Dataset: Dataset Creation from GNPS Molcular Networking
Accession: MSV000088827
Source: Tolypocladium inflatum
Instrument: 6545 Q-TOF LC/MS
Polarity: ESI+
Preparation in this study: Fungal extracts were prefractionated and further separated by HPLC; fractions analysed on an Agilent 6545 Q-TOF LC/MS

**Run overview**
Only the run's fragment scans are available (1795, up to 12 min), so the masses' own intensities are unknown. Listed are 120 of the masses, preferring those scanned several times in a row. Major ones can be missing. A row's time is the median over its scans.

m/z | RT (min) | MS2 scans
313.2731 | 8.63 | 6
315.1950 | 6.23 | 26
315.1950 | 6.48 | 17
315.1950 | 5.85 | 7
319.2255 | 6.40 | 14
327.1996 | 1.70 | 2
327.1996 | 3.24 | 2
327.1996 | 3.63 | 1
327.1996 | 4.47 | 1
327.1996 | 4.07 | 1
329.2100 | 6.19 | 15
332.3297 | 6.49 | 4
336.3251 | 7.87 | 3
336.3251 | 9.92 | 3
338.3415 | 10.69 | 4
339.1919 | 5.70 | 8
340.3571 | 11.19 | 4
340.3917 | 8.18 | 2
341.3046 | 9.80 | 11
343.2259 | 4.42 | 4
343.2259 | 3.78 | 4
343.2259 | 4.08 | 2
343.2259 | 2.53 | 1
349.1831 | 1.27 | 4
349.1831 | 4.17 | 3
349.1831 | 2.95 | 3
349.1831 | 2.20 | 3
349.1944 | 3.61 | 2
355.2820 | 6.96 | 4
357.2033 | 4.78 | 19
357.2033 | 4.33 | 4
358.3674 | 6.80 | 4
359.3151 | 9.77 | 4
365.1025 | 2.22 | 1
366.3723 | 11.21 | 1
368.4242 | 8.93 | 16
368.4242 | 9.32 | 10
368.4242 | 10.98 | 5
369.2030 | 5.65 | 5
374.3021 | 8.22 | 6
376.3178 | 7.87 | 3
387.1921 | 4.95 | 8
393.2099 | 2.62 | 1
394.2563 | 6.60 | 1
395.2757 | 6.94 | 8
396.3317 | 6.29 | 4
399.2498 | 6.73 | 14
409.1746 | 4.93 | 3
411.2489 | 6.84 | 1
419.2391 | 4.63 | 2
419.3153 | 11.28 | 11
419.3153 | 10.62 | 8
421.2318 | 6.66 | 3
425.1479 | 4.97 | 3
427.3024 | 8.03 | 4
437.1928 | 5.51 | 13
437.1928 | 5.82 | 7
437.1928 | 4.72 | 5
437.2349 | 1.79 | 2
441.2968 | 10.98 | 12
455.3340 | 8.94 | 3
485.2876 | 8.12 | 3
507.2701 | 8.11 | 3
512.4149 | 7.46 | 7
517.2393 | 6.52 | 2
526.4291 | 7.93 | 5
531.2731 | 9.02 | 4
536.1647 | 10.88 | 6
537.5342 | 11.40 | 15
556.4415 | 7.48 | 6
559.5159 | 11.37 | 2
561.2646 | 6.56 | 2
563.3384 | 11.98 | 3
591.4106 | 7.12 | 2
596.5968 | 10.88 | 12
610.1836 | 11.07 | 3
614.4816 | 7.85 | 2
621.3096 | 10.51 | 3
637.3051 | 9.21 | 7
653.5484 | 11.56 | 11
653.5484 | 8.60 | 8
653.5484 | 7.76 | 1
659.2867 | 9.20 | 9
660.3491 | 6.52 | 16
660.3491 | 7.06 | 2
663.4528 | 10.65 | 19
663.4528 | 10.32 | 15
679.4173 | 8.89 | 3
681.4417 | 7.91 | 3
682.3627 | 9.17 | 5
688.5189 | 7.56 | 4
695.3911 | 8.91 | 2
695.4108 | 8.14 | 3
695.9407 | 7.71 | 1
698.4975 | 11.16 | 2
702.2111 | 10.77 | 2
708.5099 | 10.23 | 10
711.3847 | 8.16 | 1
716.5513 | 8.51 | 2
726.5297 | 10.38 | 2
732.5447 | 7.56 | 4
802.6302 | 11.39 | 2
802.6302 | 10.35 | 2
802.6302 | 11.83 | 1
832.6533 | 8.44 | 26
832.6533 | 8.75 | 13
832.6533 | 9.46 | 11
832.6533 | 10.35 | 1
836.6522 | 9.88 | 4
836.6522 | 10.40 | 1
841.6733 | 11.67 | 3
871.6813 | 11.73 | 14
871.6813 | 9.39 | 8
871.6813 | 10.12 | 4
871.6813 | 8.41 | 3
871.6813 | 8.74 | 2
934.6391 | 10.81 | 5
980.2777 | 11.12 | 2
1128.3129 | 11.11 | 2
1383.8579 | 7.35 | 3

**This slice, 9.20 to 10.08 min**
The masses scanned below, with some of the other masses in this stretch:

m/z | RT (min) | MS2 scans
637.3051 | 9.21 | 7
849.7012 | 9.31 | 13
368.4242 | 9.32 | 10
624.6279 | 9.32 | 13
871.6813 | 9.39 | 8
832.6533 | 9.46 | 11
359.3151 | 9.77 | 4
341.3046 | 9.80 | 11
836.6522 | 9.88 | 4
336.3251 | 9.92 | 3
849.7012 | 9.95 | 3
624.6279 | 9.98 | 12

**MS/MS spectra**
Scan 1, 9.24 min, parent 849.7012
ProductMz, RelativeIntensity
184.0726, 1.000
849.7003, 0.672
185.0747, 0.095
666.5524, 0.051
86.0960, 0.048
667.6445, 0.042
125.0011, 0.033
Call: Ion formula C47H98N2O8P+; adduct and structure open. Estimated probability 0.98. Class: Glycerophospholipids.
Peaks: 86.0960 C5H12N+; 184.0726 C5H15NO4P+; 849.7003 C47H98N2O8P+ precursor

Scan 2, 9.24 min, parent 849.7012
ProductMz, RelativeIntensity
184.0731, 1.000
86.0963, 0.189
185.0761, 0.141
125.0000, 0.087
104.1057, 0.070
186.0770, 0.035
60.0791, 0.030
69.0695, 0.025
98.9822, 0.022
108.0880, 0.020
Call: Ion formula C47H98N2O8P+; adduct and structure open. Estimated probability 0.98. Class: Glycerophospholipids.
Peaks: 86.0963 C5H12N+; 125.0000 C2H6O4P+; 184.0731 C5H15NO4P+

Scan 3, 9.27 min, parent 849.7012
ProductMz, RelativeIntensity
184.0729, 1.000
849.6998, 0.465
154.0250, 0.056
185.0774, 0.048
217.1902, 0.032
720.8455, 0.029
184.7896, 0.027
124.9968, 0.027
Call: Ion formula C47H98N2O8P+; adduct and structure open. Estimated probability 0.98. Class: Glycerophospholipids.
Peaks: 184.0729 C5H15NO4P+; 849.6998 C47H98N2O8P+ precursor

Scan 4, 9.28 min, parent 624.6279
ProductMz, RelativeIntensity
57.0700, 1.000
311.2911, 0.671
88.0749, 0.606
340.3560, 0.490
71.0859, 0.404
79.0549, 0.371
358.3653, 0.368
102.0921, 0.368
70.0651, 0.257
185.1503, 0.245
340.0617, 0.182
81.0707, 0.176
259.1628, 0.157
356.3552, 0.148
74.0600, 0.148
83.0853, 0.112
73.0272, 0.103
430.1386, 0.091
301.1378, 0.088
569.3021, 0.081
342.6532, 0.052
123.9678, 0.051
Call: Ion formula C40H82NO3+; adduct and structure open. Estimated probability 0.99.
Peaks: 57.0700 C4H9+; 70.0651 C4H8N+; 71.0859 C5H11+; 74.0600 C3H8NO+; 79.0549 C6H7+; 81.0707 C6H9+; 83.0853 C6H11+; 88.0749 C4H10NO+; 102.0921 C5H12NO+; 340.3560 C22H46NO+; 358.3653 C22H48NO2+
Chance of each structure for C40H81NO3 [M+H]+: 2-[2-hydroxyethyl(octadecyl)amino]ethyl octadecanoate, CCCCCCCCCCCCCCCCCCN(CCO)CCOC(=O)CCCCCCCCCCCCCCCCC, p=45%; other, p=55%

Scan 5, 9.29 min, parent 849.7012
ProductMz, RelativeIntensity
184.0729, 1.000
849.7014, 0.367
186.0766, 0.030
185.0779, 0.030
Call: Ion formula C47H98N2O8P+; adduct and structure open. Estimated probability 0.98. Class: Glycerophospholipids.
Peaks: 184.0729 C5H15NO4P+; 849.7014 C47H98N2O8P+ precursor

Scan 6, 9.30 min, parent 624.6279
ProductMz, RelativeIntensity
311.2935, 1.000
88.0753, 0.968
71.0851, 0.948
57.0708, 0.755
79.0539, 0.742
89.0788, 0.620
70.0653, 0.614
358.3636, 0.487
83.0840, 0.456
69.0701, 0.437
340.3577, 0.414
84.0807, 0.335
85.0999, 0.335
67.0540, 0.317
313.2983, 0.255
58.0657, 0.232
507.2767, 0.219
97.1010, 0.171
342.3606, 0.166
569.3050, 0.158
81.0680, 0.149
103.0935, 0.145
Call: Ion formula C40H82NO3+; adduct and structure open. Estimated probability 0.99. Class: Fatty Acyls.
Peaks: 57.0708 C4H9+; 58.0657 C3H8N+; 67.0540 C5H7+; 69.0701 C5H9+; 70.0653 C4H8N+; 71.0851 C5H11+; 79.0539 C6H7+; 84.0807 C5H10N+; 88.0753 C4H10NO+; 97.1010 C7H13+; 311.2935 C20H39O2+; 340.3577 C22H46NO+
Chance of each structure for C40H81NO3 [M+H]+: 2-[2-hydroxyethyl(octadecyl)amino]ethyl octadecanoate, CCCCCCCCCCCCCCCCCCN(CCO)CCOC(=O)CCCCCCCCCCCCCCCCC, p=45%; other, p=55%

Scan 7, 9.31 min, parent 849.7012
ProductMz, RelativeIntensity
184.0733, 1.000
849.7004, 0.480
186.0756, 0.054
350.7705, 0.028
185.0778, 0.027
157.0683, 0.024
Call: Ion formula C47H98N2O8P+; adduct and structure open. Estimated probability 0.98.
Peaks: 184.0733 C5H15NO4P+; 849.7004 C47H98N2O8P+ precursor

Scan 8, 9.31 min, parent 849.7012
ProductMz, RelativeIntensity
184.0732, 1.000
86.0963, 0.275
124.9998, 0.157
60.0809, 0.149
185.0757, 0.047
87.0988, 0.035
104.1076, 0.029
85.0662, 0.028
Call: Ion formula C47H98N2O8P+; adduct and structure open. Estimated probability 0.98. Class: Glycerophospholipids.
Peaks: 60.0809 C3H10N+; 86.0963 C5H12N+; 124.9998 C2H6O4P+; 184.0732 C5H15NO4P+

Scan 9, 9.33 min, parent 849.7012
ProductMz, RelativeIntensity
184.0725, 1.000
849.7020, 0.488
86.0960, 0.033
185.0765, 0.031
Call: Ion formula C47H98N2O8P+; adduct and structure open. Estimated probability 0.98. Class: Glycerophospholipids.
Peaks: 184.0725 C5H15NO4P+; 849.7020 C47H98N2O8P+ precursor

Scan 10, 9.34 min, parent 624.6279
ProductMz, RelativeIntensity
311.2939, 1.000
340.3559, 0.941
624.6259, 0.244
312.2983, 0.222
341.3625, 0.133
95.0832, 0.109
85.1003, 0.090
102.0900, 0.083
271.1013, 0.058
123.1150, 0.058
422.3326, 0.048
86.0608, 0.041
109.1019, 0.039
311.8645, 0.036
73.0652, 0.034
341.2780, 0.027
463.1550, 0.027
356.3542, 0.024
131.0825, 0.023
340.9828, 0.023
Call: Ion C40H82NO3+, likely [M+H]+ of C40H81NO3; structure open. Estimated probability 0.93. Class: Fatty Acyls.
Peaks: 85.1003 C6H13+; 86.0608 C4H8NO+; 311.2939 C20H39O2+; 340.3559 C22H46NO+; 624.6259 C40H82NO3+ precursor
Chance of each structure for C40H81NO3 [M+H]+: 2-[2-hydroxyethyl(octadecyl)amino]ethyl octadecanoate, CCCCCCCCCCCCCCCCCCN(CCO)CCOC(=O)CCCCCCCCCCCCCCCCC, p=54%; other, p=46%

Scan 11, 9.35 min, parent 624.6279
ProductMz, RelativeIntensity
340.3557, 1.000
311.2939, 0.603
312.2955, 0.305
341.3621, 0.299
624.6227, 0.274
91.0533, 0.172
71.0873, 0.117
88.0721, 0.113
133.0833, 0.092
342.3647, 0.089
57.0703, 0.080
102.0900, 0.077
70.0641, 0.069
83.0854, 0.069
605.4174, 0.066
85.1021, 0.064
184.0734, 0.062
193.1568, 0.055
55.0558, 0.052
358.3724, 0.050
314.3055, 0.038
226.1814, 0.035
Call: Ion C40H82NO3+, likely [M+H]+ of C40H81NO3; structure open. Estimated probability 0.94. Class: Fatty Acyls.
Peaks: 57.0703 C4H9+; 70.0641 C4H8N+; 83.0854 C6H11+; 85.1021 C6H13+; 91.0533 C7H7+; 311.2939 C20H39O2+; 340.3557 C22H46NO+; 624.6227 C40H82NO3+ precursor
Chance of each structure for C40H81NO3 [M+H]+: 2-[2-hydroxyethyl(octadecyl)amino]ethyl octadecanoate, CCCCCCCCCCCCCCCCCCN(CCO)CCOC(=O)CCCCCCCCCCCCCCCCC, p=54%; other, p=46%

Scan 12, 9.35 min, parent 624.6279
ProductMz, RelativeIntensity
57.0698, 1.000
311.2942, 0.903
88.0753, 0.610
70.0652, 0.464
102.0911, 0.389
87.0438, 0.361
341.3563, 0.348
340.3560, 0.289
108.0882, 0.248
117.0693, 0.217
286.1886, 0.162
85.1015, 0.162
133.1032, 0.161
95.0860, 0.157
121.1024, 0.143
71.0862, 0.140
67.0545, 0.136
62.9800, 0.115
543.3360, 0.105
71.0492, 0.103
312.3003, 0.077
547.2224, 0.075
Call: Ion formula C40H82NO3+; adduct and structure open. Estimated probability 0.99.
Peaks: 57.0698 C4H9+; 67.0545 C5H7+; 70.0652 C4H8N+; 71.0492 C4H7O+; 71.0862 C5H11+; 85.1015 C6H13+; 87.0438 C4H7O2+; 88.0753 C4H10NO+; 95.0860 C7H11+; 102.0911 C5H12NO+; 117.0693 C9H9+; 311.2942 C20H39O2+; 340.3560 C22H46NO+
Chance of each structure for C40H81NO3 [M+H]+: 2-[2-hydroxyethyl(octadecyl)amino]ethyl octadecanoate, CCCCCCCCCCCCCCCCCCN(CCO)CCOC(=O)CCCCCCCCCCCCCCCCC, p=45%; other, p=55%

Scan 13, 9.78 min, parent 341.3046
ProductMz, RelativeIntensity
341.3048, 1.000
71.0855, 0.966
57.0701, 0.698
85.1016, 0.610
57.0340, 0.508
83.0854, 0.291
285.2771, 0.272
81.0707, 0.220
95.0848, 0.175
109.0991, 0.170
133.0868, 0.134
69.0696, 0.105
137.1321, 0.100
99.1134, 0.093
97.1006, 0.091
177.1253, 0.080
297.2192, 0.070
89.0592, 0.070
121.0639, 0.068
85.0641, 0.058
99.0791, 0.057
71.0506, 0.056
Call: Ion formula C21H41O3+; adduct and structure open. Estimated probability 1.00.
Peaks: 57.0340 C3H5O+; 57.0701 C4H9+; 69.0696 C5H9+; 71.0855 C5H11+; 81.0707 C6H9+; 83.0854 C6H11+; 85.0641 C5H9O+; 85.1016 C6H13+; 95.0848 C7H11+; 97.1006 C7H13+; 121.0639 C8H9O+; 137.1321 C10H17+; 285.2771 C18H37O2+ (C3H4O lost); 341.3048 C21H41O3+ precursor

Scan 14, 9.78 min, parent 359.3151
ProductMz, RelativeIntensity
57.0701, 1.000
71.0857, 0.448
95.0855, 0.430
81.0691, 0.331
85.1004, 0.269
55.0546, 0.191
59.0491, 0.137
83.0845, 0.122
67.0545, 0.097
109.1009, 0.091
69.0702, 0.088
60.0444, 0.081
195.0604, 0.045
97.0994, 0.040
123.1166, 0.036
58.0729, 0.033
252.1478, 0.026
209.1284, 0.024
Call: Lipid MG 18:0 (C21H42O4, [M+H]+), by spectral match.
Peaks: 55.0546 C4H7+; 57.0701 C4H9+; 67.0545 C5H7+; 69.0702 C5H9+; 71.0857 C5H11+; 81.0691 C6H9+; 83.0845 C6H11+; 85.1004 C6H13+; 95.0855 C7H11+; 109.1009 C8H13+; 123.1166 C9H15+

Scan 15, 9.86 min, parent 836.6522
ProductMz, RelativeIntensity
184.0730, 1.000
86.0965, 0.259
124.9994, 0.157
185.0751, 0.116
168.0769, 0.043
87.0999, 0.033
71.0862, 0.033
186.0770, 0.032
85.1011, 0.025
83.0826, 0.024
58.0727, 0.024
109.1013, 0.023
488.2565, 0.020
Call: The ion is best explained as C49H91NO7P+.
Peaks: 86.0965 C5H12N+; 124.9994 C2H6O4P+; 184.0730 C5H15NO4P+

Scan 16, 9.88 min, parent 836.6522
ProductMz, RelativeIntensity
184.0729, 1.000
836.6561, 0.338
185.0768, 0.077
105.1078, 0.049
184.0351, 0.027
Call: Precursor ion composition C49H91NO7P+; no structure assigned.
Peaks: 184.0729 C5H15NO4P+; 836.6561 C49H91NO7P+ precursor

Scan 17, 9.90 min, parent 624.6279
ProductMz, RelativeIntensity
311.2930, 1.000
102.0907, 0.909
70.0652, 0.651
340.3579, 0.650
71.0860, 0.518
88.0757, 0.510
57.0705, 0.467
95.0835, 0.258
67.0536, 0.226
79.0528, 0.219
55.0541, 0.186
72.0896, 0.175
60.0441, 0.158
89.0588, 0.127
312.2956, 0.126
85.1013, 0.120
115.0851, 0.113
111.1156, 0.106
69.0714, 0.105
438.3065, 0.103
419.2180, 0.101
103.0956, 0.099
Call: Ion formula C40H82NO3+; adduct and structure open. Estimated probability 0.99.
Peaks: 55.0541 C4H7+; 57.0705 C4H9+; 60.0441 C2H6NO+; 67.0536 C5H7+; 70.0652 C4H8N+; 71.0860 C5H11+; 85.1013 C6H13+; 88.0757 C4H10NO+; 102.0907 C5H12NO+; 311.2930 C20H39O2+; 340.3579 C22H46NO+
Chance of each structure for C40H81NO3 [M+H]+: 2-[2-hydroxyethyl(octadecyl)amino]ethyl octadecanoate, CCCCCCCCCCCCCCCCCCN(CCO)CCOC(=O)CCCCCCCCCCCCCCCCC, p=46%; other, p=54%

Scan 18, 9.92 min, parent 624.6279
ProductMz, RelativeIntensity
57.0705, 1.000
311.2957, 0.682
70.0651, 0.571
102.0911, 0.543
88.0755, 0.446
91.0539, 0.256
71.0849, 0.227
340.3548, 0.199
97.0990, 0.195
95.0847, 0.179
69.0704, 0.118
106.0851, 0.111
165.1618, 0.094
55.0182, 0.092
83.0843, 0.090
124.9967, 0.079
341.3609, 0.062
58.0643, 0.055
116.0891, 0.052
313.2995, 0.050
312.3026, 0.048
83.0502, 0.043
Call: Ion formula C40H82NO3+; adduct and structure open. Estimated probability 0.99.
Peaks: 55.0182 C3H3O+; 57.0705 C4H9+; 58.0643 C3H8N+; 69.0704 C5H9+; 70.0651 C4H8N+; 71.0849 C5H11+; 88.0755 C4H10NO+; 91.0539 C7H7+; 95.0847 C7H11+; 102.0911 C5H12NO+; 106.0851 C4H12NO2+; 311.2957 C20H39O2+; 340.3548 C22H46NO+
Chance of each structure for C40H81NO3 [M+H]+: 2-[2-hydroxyethyl(octadecyl)amino]ethyl octadecanoate, CCCCCCCCCCCCCCCCCCN(CCO)CCOC(=O)CCCCCCCCCCCCCCCCC, p=46%; other, p=54%

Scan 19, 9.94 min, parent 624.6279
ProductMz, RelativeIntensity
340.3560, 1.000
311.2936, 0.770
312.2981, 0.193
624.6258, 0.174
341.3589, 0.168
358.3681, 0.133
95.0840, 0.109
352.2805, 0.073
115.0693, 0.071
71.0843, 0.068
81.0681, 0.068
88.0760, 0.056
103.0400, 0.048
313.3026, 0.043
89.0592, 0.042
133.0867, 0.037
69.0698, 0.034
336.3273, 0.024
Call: Ion C40H82NO3+, likely [M+H]+ of C40H81NO3; structure open. Estimated probability 0.93.
Peaks: 88.0760 C4H10NO+; 311.2936 C20H39O2+; 340.3560 C22H46NO+; 358.3681 C22H48NO2+; 624.6258 C40H82NO3+ precursor
Chance of each structure for C40H81NO3 [M+H]+: 2-[2-hydroxyethyl(octadecyl)amino]ethyl octadecanoate, CCCCCCCCCCCCCCCCCCN(CCO)CCOC(=O)CCCCCCCCCCCCCCCCC, p=54%; other, p=46%

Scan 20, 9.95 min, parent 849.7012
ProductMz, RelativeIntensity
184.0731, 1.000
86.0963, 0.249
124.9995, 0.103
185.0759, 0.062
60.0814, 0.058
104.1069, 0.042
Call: Ion formula C47H98N2O8P+; adduct and structure open. Estimated probability 0.98. Class: Glycerophospholipids.
Peaks: 60.0814 C3H10N+; 86.0963 C5H12N+; 104.1069 C5H14NO+; 124.9995 C2H6O4P+; 184.0731 C5H15NO4P+

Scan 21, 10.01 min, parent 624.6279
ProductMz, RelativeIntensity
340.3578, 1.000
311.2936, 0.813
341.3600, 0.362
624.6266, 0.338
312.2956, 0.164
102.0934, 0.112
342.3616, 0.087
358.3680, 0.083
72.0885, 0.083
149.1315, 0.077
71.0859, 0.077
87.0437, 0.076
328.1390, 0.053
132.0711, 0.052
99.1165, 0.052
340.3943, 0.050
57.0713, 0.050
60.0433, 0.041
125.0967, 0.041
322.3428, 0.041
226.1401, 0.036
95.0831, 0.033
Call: Ion C40H82NO3+, likely [M+H]+ of C40H81NO3; structure open. Estimated probability 0.93.
Peaks: 60.0433 C2H6NO+; 71.0859 C5H11+; 87.0437 C4H7O2+; 99.1165 C7H15+; 125.0967 C8H13O+; 149.1315 C11H17+; 311.2936 C20H39O2+; 340.3578 C22H46NO+; 340.3943 C23H50N+; 358.3680 C22H48NO2+; 624.6266 C40H82NO3+ precursor
Chance of each structure for C40H81NO3 [M+H]+: 2-[2-hydroxyethyl(octadecyl)amino]ethyl octadecanoate, CCCCCCCCCCCCCCCCCCN(CCO)CCOC(=O)CCCCCCCCCCCCCCCCC, p=54%; other, p=46%

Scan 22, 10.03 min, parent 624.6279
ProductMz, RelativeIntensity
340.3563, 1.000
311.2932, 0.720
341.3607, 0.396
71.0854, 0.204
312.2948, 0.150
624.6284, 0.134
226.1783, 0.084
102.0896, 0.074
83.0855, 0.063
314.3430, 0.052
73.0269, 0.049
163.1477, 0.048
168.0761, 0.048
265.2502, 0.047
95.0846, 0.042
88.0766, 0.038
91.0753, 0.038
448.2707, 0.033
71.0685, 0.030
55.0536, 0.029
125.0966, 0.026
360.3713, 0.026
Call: Ion C40H82NO3+, likely [M+H]+ of C40H81NO3; structure open. Estimated probability 0.93.
Peaks: 71.0854 C5H11+; 83.0855 C6H11+; 95.0846 C7H11+; 163.1477 C12H19+; 311.2932 C20H39O2+; 314.3430 C20H44NO+; 340.3563 C22H46NO+; 624.6284 C40H82NO3+ precursor
Chance of each structure for C40H81NO3 [M+H]+: 2-[2-hydroxyethyl(octadecyl)amino]ethyl octadecanoate, CCCCCCCCCCCCCCCCCCN(CCO)CCOC(=O)CCCCCCCCCCCCCCCCC, p=54%; other, p=46%

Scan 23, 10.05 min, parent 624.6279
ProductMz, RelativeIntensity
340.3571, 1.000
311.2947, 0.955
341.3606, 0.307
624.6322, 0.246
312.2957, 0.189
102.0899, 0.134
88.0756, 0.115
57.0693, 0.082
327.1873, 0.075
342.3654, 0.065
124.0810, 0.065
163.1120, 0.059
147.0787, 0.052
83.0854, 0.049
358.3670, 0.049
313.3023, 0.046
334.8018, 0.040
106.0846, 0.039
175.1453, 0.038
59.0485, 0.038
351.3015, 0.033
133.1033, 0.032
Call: Ion C40H82NO3+, likely [M+H]+ of C40H81NO3; structure open. Estimated probability 0.94. Class: Fatty Acyls.
Peaks: 57.0693 C4H9+; 83.0854 C6H11+; 88.0756 C4H10NO+; 163.1120 C11H15O+; 311.2947 C20H39O2+; 340.3571 C22H46NO+; 358.3670 C22H48NO2+; 624.6322 C40H82NO3+ precursor
Chance of each structure for C40H81NO3 [M+H]+: 2-[2-hydroxyethyl(octadecyl)amino]ethyl octadecanoate, CCCCCCCCCCCCCCCCCCN(CCO)CCOC(=O)CCCCCCCCCCCCCCCCC, p=54%; other, p=46%

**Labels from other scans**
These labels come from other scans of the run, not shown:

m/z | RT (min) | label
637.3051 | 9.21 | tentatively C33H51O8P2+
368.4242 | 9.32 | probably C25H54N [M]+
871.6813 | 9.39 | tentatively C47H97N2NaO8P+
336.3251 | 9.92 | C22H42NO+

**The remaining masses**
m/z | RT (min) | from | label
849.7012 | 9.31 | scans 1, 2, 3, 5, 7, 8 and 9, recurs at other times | C47H98N2O8P+ (perhaps background, or a peak's tail)
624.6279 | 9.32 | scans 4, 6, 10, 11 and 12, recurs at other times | probably C40H81NO3 [M+H]+ (perhaps background, or a peak's tail)
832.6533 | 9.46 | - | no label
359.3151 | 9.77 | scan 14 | putatively MG 18:0, C21H42O4 [M+H]+
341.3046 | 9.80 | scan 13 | C21H41O3+
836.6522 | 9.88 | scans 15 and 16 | C49H91NO7P+
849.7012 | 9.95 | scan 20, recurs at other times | C47H98N2O8P+ (perhaps background, or a peak's tail)
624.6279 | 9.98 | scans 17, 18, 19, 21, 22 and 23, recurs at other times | probably C40H81NO3 [M+H]+ (perhaps background, or a peak's tail)